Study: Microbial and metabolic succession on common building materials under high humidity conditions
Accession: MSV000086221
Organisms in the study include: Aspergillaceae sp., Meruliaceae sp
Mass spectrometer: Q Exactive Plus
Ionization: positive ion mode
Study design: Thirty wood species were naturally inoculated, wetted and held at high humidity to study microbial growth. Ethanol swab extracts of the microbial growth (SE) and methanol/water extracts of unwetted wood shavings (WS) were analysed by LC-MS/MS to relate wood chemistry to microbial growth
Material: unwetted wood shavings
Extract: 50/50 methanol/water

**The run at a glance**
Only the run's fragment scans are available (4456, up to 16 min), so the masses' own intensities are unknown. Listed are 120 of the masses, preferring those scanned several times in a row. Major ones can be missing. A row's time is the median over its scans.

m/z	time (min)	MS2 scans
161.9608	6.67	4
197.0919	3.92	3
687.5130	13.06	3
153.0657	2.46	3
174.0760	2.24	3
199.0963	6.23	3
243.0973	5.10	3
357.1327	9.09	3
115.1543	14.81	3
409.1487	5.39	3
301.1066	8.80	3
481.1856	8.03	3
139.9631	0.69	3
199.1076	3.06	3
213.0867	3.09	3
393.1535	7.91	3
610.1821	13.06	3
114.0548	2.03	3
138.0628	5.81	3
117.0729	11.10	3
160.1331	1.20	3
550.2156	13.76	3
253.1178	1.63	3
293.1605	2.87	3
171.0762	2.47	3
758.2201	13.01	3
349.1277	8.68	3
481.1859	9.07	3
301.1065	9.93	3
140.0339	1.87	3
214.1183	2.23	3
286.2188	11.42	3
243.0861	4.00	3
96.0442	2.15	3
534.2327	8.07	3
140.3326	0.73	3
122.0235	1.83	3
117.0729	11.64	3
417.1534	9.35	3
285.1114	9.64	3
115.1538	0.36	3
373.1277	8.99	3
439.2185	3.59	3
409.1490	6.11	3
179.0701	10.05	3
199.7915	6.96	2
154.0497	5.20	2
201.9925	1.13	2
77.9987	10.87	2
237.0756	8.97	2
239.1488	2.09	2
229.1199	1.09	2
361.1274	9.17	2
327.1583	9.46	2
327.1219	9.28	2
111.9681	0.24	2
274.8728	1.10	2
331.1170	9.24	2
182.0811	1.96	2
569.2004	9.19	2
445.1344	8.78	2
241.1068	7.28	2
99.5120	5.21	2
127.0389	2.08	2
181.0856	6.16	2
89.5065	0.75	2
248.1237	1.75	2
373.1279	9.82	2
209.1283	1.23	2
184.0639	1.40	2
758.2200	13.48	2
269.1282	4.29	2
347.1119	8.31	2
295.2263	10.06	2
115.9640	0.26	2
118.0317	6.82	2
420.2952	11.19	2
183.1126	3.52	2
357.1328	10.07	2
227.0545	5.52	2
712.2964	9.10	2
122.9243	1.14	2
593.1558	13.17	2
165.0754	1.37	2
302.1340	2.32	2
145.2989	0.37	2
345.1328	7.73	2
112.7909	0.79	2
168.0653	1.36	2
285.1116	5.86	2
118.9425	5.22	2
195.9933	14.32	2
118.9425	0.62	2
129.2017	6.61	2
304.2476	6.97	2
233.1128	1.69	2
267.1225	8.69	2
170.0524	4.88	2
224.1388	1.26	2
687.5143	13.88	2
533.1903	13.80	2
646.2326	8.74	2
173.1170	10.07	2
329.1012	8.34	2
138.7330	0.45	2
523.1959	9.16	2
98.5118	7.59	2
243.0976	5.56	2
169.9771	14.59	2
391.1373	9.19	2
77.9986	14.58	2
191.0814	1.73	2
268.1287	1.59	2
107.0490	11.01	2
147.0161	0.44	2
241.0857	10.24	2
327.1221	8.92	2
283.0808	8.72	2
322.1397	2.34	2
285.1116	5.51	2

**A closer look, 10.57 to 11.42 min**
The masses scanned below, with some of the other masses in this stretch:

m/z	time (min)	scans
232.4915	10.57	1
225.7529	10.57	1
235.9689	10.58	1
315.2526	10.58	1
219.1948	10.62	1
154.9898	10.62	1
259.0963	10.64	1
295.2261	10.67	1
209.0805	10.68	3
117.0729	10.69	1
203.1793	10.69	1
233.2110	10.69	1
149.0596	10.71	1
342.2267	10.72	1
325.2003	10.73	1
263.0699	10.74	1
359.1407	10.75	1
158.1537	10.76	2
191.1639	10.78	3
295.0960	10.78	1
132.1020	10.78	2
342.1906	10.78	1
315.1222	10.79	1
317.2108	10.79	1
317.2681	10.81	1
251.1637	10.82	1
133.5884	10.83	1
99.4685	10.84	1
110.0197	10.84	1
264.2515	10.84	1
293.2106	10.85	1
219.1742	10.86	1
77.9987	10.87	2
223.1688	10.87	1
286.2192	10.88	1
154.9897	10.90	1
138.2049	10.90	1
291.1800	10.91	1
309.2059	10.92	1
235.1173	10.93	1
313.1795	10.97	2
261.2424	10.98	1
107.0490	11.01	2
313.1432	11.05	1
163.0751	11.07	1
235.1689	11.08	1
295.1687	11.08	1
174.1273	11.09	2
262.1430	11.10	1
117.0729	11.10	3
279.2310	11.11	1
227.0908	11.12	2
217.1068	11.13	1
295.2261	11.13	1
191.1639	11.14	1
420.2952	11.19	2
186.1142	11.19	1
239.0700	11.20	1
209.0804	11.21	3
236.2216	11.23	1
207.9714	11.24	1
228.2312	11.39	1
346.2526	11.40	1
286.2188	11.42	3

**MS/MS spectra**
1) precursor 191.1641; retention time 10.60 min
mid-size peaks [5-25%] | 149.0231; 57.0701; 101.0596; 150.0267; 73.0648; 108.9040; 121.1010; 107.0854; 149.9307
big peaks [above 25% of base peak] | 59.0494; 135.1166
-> C10H23O3+; most likely C10H22O3 as [M+H]+. No structure assigned.
Chance of each structure for C10H22O3 [M+H]+:
  1-(1-butoxypropan-2-yloxy)propan-2-ol, CCCCOCC(C)OCC(C)O: 0.17
  3-(3-butoxypropoxy)propan-1-ol, CCCCOCCCOCCCO (in silico): 0.03
  other: 0.80
Peak formulas, by exact mass:
  57.0701 C4H9+
  59.0494 C3H7O+
  73.0648 C4H9O+
  101.0596 C5H9O2+
  107.0854 C8H11+
  121.1010 C9H13+

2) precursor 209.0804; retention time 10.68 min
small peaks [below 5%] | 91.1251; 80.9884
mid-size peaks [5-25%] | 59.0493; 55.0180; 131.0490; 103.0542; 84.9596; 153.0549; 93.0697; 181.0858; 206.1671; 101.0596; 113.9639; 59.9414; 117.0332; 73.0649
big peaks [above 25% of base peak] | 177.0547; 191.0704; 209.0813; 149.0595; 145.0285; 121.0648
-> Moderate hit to Sinapaldehyde, COc1cc(C=CC=O)cc(OC)c1O; C11H12O4 as [M+H]+. The formula is firmer than the structure.
Peak formulas, by exact mass:
  55.0180 C3H3O+
  93.0697 C7H9+
  103.0542 C8H7+
  117.0332 C8H5O+
  121.0648 C8H9O+
  131.0490 C9H7O+
  145.0285 C9H5O2+
  149.0595 C9H9O2+
  153.0549 C8H9O3+
  177.0547 C10H9O3+
  191.0704 C11H11O3+
  209.0813 C11H13O4+ (precursor)

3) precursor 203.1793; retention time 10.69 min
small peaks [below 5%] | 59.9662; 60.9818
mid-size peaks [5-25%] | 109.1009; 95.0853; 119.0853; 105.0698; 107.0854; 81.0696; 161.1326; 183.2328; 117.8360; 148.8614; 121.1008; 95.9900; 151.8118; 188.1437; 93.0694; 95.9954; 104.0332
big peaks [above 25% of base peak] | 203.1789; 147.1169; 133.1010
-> Ion formula C15H23+; adduct and structure open.
Peak formulas, by exact mass:
  81.0696 C6H9+
  93.0694 C7H9+
  95.0853 C7H11+
  105.0698 C8H9+
  107.0854 C8H11+
  109.1009 C8H13+
  119.0853 C9H11+
  121.1008 C9H13+
  133.1010 C10H13+
  147.1169 C11H15+
  161.1326 C12H17+
  203.1789 C15H23+ (precursor)

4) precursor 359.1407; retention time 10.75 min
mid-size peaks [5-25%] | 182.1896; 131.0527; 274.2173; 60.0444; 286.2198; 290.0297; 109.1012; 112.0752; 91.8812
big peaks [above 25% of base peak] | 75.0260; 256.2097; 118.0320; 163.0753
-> Fragments with one fitting formula: 109.1012 C8H13+, 60.0444 C2H6NO+.

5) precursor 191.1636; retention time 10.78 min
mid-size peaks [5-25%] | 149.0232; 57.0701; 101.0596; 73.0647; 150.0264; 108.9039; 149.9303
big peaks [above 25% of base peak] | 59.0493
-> C10H23O3+; most likely C10H22O3 as [M+H]+. No structure assigned.
Chance of each structure for C10H22O3 [M+H]+:
  1-(1-butoxypropan-2-yloxy)propan-2-ol, CCCCOCC(C)OCC(C)O: 0.17
  3-(3-butoxypropoxy)propan-1-ol, CCCCOCCCOCCCO (in silico): 0.03
  other: 0.80
Peak formulas, by exact mass:
  57.0701 C4H9+
  59.0493 C3H7O+
  73.0647 C4H9O+
  101.0596 C5H9O2+

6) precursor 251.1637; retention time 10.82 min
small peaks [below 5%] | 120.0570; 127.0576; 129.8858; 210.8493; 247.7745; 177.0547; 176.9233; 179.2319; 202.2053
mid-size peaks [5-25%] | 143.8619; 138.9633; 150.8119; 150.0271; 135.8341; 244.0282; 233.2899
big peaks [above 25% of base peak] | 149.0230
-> Ion formula C15H23O3+; adduct and structure open. A better scan would help confirm this. Some main peaks are unassigned, so the spectrum may be mixed.

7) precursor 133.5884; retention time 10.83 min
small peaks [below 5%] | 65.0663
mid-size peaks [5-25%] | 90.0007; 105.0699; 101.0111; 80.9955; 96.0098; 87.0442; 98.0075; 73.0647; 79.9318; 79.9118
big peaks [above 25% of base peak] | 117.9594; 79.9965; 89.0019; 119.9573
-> Unassigned.

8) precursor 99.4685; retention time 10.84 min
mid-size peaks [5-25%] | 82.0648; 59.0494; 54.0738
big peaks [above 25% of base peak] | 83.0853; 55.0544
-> No annotation.

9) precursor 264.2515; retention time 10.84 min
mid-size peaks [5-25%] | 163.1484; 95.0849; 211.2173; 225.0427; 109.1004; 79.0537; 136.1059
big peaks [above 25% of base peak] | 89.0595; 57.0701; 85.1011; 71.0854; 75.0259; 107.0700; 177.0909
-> C14H34NO3+; most likely C14H30O3 as [M+NH4]+. No structure assigned.
Chance of each structure for C14H30O3 [M+NH4]+:
  2-(2-decoxyethoxy)ethanol, CCCCCCCCCCOCCOCCO: 0.13
  2-[2-(7-methylnonoxy)ethoxy]ethanol, CCC(C)CCCCCCOCCOCCO: 0.10
  2-[2-(8-methylnonoxy)ethoxy]ethanol, CC(C)CCCCCCCOCCOCCO: 0.05
  2-[2-(3-methylnonoxy)ethoxy]ethanol, CCCCCCC(C)CCOCCOCCO: 0.03
  CC(C)CCCC(C)CCOCCOCCO (in silico): 0.03
  other: 0.66
Peak formulas, by exact mass:
  57.0701 C4H9+
  71.0854 C5H11+
  79.0537 C6H7+
  85.1011 C6H13+
  95.0849 C7H11+
  107.0700 C4H11O3+
  109.1004 C8H13+

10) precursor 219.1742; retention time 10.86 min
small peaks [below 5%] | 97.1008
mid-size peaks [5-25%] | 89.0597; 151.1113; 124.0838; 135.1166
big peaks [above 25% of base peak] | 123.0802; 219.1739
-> Ion formula C15H23O+; adduct and structure open.
Peak formulas, by exact mass:
  97.1008 C7H13+
  123.0802 C8H11O+
  135.1166 C10H15+
  151.1113 C10H15O+
  219.1739 C15H23O+ (precursor)

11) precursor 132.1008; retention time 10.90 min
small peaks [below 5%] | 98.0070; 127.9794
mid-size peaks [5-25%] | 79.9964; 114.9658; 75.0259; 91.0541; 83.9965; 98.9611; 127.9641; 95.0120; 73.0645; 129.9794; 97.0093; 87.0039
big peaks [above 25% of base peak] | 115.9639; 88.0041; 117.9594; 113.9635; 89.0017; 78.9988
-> Tentative composition C6H14NO2+. This spectrum alone may not be enough to confirm it. Some main peaks are unassigned, so the spectrum may be mixed.

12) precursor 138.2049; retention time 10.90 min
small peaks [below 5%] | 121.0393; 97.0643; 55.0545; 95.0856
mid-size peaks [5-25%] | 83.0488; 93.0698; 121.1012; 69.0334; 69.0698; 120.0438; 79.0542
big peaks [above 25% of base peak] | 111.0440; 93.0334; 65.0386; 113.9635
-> Unknown.

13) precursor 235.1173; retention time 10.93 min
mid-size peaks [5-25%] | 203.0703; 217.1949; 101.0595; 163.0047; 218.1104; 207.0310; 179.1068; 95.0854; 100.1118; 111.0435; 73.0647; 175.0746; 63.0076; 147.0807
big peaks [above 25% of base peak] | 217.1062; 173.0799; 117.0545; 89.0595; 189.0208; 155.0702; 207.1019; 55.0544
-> C10H19O6+; most likely C10H18O6 as [M+H]+. No structure assigned.
Chance of each structure for C10H18O6 [M+H]+:
  bis(2-hydroxyethyl) hexanedioate, O=C(CCCCC(=O)OCCO)OCCO: 0.31
  bis(2-hydroxyethyl) 2,3-dimethylbutanedioate, CC(C(=O)OCCO)C(C)C(=O)OCCO: 0.03
  other: 0.66
Peak formulas, by exact mass:
  55.0544 C4H7+
  63.0076 CH3O3+
  73.0647 C4H9O+
  89.0595 C4H9O2+
  95.0854 C7H11+
  101.0595 C5H9O2+
  111.0435 C6H7O2+
  117.0545 C5H9O3+
  155.0702 C8H11O3+
  173.0799 C8H13O4+
  217.1062 C10H17O5+

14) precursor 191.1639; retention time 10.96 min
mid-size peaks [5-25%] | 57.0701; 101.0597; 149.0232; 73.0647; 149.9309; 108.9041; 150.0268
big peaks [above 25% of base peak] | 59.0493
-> C10H23O3+; most likely C10H22O3 as [M+H]+. No structure assigned.
Chance of each structure for C10H22O3 [M+H]+:
  1-(1-butoxypropan-2-yloxy)propan-2-ol, CCCCOCC(C)OCC(C)O: 0.17
  3-(3-butoxypropoxy)propan-1-ol, CCCCOCCCOCCCO (in silico): 0.03
  other: 0.80
Peak formulas, by exact mass:
  57.0701 C4H9+
  59.0493 C3H7O+
  73.0647 C4H9O+
  101.0597 C5H9O2+

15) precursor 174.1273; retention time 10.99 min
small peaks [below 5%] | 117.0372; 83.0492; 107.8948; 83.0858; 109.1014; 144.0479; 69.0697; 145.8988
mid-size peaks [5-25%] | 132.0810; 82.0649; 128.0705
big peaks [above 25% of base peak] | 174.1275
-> Ion formula C12H16N+; adduct and structure open.
Peak formulas, by exact mass:
  69.0697 C5H9+
  82.0649 C5H8N+
  83.0858 C6H11+
  109.1014 C8H13+
  132.0810 C9H10N+
  174.1275 C12H16N+ (precursor)

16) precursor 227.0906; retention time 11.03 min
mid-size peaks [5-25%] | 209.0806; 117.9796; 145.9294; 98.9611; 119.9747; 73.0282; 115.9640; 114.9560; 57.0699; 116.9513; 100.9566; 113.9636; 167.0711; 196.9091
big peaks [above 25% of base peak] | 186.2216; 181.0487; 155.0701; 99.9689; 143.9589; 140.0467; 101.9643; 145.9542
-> C11H15O5+; most likely C11H14O5 as [M+H]+. No structure assigned. Some main peaks are unassigned, so the spectrum may be mixed.

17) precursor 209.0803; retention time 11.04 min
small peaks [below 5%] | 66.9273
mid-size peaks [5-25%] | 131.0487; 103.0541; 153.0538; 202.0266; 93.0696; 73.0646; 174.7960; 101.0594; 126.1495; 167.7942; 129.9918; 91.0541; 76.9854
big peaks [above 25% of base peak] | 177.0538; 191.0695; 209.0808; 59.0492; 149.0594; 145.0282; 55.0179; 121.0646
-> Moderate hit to Sinapaldehyde, COc1cc(C=CC=O)cc(OC)c1O; C11H12O4 as [M+H]+. The formula is firmer than the structure.
Peak formulas, by exact mass:
  55.0179 C3H3O+
  91.0541 C7H7+
  93.0696 C7H9+
  103.0541 C8H7+
  121.0646 C8H9O+
  131.0487 C9H7O+
  145.0282 C9H5O2+
  149.0594 C9H9O2+
  153.0538 C8H9O3+
  177.0538 C10H9O3+
  191.0695 C11H11O3+
  209.0808 C11H13O4+ (precursor)

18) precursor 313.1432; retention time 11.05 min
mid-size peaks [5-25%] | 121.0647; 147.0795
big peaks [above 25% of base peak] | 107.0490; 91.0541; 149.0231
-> C19H21O4+; most likely C19H20O4 as [M+H]+. No structure assigned.
Peak formulas, by exact mass:
  91.0541 C7H7+
  107.0490 C7H7O+
  121.0647 C8H9O+
  147.0795 C10H11O+
  149.0231 C8H5O3+

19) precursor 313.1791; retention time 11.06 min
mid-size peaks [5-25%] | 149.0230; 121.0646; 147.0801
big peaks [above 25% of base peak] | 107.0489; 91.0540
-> Tentative composition C20H25O3+.
Peak formulas, by exact mass:
  91.0540 C7H7+
  107.0489 C7H7O+
  121.0646 C8H9O+
  147.0801 C10H11O+
  149.0230 C8H5O3+

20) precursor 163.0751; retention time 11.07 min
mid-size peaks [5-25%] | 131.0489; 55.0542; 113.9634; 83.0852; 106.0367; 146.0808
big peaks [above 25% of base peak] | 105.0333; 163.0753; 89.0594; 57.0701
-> Ion formula C10H11O2+; adduct and structure open.
Chance of each structure for C10H10O2 [M+H]+:
  Benzoylacetone, CC(=O)CC(=O)c1ccccc1: 0.48
  Allyl benzoate, C=CCOC(=O)c1ccccc1: 0.10
  other: 0.42
Peak formulas, by exact mass:
  55.0542 C4H7+
  105.0333 C7H5O+
  131.0489 C9H7O+
  163.0753 C10H11O2+ (precursor)

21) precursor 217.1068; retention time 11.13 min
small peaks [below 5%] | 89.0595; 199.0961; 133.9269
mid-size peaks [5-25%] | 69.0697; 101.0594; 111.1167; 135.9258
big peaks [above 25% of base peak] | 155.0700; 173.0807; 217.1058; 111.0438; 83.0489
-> Ion formula C10H17O5+; adduct and structure open.
Peak formulas, by exact mass:
  69.0697 C5H9+
  83.0489 C5H7O+
  89.0595 C4H9O2+
  101.0594 C5H9O2+
  111.0438 C6H7O2+
  111.1167 C8H15+
  155.0700 C8H11O3+
  173.0807 C8H13O4+
  199.0961 C10H15O4+
  217.1058 C10H17O5+ (precursor)

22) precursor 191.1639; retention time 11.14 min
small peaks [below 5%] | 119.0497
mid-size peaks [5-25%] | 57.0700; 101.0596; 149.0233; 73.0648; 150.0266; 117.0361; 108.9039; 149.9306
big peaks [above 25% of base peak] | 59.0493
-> C10H23O3+; most likely C10H22O3 as [M+H]+. No structure assigned. Class: Organooxygen compounds.
Chance of each structure for C10H22O3 [M+H]+:
  1-(1-butoxypropan-2-yloxy)propan-2-ol, CCCCOCC(C)OCC(C)O: 0.17
  3-(3-butoxypropoxy)propan-1-ol, CCCCOCCCOCCCO (in silico): 0.03
  other: 0.80
Peak formulas, by exact mass:
  57.0700 C4H9+
  59.0493 C3H7O+
  73.0648 C4H9O+
  101.0596 C5H9O2+

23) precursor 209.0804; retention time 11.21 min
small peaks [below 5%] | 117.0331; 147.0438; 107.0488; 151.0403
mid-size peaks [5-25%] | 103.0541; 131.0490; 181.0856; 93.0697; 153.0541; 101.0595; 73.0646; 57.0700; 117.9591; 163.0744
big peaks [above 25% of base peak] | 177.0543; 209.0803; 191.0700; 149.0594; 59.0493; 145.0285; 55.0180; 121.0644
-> Level 3: C11H12O4 | [M+H]+ | Sinapaldehyde or isomer | C(=CC=O)c1cc(OC)c(O)c(OC)c1.
Peak formulas, by exact mass:
  55.0180 C3H3O+
  93.0697 C7H9+
  103.0541 C8H7+
  107.0488 C7H7O+
  117.0331 C8H5O+
  121.0644 C8H9O+
  131.0490 C9H7O+
  145.0285 C9H5O2+
  147.0438 C9H7O2+
  149.0594 C9H9O2+
  153.0541 C8H9O3+
  177.0543 C10H9O3+
  191.0700 C11H11O3+
  209.0803 C11H13O4+ (precursor)

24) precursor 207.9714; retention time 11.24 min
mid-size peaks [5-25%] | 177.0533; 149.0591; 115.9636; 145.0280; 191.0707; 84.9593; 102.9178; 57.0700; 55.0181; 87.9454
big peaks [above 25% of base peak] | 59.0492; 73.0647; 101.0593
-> No annotation.

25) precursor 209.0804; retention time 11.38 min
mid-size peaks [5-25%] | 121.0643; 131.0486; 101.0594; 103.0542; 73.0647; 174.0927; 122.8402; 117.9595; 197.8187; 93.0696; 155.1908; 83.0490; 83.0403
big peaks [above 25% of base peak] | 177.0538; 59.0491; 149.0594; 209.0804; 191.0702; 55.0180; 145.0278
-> Tentative: Sinapaldehyde (C11H12O4, [M+H]+), COc1cc(C=CC=O)cc(OC)c1O, or a close isomer.
Peak formulas, by exact mass:
  55.0180 C3H3O+
  93.0696 C7H9+
  103.0542 C8H7+
  121.0643 C8H9O+
  131.0486 C9H7O+
  145.0278 C9H5O2+
  149.0594 C9H9O2+
  177.0538 C10H9O3+
  191.0702 C11H11O3+
  209.0804 C11H13O4+ (precursor)

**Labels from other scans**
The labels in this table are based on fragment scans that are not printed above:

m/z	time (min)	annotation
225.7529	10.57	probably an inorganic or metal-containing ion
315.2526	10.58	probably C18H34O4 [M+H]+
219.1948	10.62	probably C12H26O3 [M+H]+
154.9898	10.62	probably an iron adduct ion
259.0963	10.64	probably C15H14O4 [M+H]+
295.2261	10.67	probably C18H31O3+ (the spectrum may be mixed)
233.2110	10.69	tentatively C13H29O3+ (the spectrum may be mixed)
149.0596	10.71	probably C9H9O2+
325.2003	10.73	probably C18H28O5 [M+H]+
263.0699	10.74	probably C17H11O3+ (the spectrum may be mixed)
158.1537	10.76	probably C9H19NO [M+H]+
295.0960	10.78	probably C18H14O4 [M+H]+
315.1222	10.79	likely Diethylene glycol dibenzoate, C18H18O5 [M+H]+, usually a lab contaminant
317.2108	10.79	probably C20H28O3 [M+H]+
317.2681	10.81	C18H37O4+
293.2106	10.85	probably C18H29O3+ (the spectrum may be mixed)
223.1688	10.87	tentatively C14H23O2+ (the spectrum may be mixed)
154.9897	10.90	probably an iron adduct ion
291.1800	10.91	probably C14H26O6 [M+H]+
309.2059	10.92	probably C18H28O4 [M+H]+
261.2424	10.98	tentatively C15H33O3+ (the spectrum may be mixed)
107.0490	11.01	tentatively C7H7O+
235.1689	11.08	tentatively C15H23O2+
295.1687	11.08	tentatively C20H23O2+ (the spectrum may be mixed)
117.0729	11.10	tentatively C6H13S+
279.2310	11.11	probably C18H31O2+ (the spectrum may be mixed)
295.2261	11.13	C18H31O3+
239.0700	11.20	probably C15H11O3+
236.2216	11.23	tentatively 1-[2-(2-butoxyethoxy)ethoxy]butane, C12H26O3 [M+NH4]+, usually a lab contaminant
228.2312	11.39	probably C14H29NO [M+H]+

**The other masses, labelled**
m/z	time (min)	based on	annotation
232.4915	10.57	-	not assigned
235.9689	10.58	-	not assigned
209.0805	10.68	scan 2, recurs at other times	tentatively Sinapaldehyde or an isomer, C11H12O4 [M+H]+ (perhaps background, or a peak's tail)
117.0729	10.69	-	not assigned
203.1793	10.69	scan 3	C15H23+
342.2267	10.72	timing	probably [M+NH4]+ of the molecule that gives 325.2003 (C18H28O5)
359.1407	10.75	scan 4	not assigned
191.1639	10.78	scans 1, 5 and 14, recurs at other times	probably C10H22O3 [M+H]+ (perhaps background, or a peak's tail)
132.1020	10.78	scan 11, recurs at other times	tentatively C6H14NO2+ (the spectrum may be mixed) (perhaps background, or a peak's tail)
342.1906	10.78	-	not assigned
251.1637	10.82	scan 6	probably C15H23O3+ (the spectrum may be mixed)
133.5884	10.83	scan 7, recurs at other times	not assigned (perhaps background, or a peak's tail)
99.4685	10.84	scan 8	not assigned
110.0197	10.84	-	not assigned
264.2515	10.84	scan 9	probably C14H30O3 [M+NH4]+
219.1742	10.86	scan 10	C15H23O+
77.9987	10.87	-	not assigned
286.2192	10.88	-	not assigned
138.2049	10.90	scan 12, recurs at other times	not assigned (perhaps background, or a peak's tail)
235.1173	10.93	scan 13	probably C10H18O6 [M+H]+
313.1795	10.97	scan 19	tentatively C20H25O3+
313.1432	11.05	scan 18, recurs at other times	probably C19H20O4 [M+H]+ (perhaps background, or a peak's tail)
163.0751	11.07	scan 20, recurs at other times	C10H11O2+ (perhaps background, or a peak's tail)
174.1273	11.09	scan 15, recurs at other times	C12H16N+ (perhaps background, or a peak's tail)
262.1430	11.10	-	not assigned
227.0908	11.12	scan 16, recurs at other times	probably C11H14O5 [M+H]+ (the spectrum may be mixed) (perhaps background, or a peak's tail)
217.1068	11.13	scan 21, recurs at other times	C10H17O5+ (perhaps background, or a peak's tail)
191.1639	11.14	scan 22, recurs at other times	probably C10H22O3 [M+H]+ (perhaps background, or a peak's tail)
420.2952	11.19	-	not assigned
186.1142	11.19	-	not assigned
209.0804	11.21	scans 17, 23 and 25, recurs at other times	tentatively Sinapaldehyde or an isomer, C11H12O4 [M+H]+ (perhaps background, or a peak's tail)
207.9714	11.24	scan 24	not assigned
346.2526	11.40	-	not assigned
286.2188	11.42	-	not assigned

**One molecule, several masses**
- At 10.73 min, 2 masses probably come from one molecule, C18H28O5: 325.2003 [M+H]+ and 342.2267 [M+NH4]+.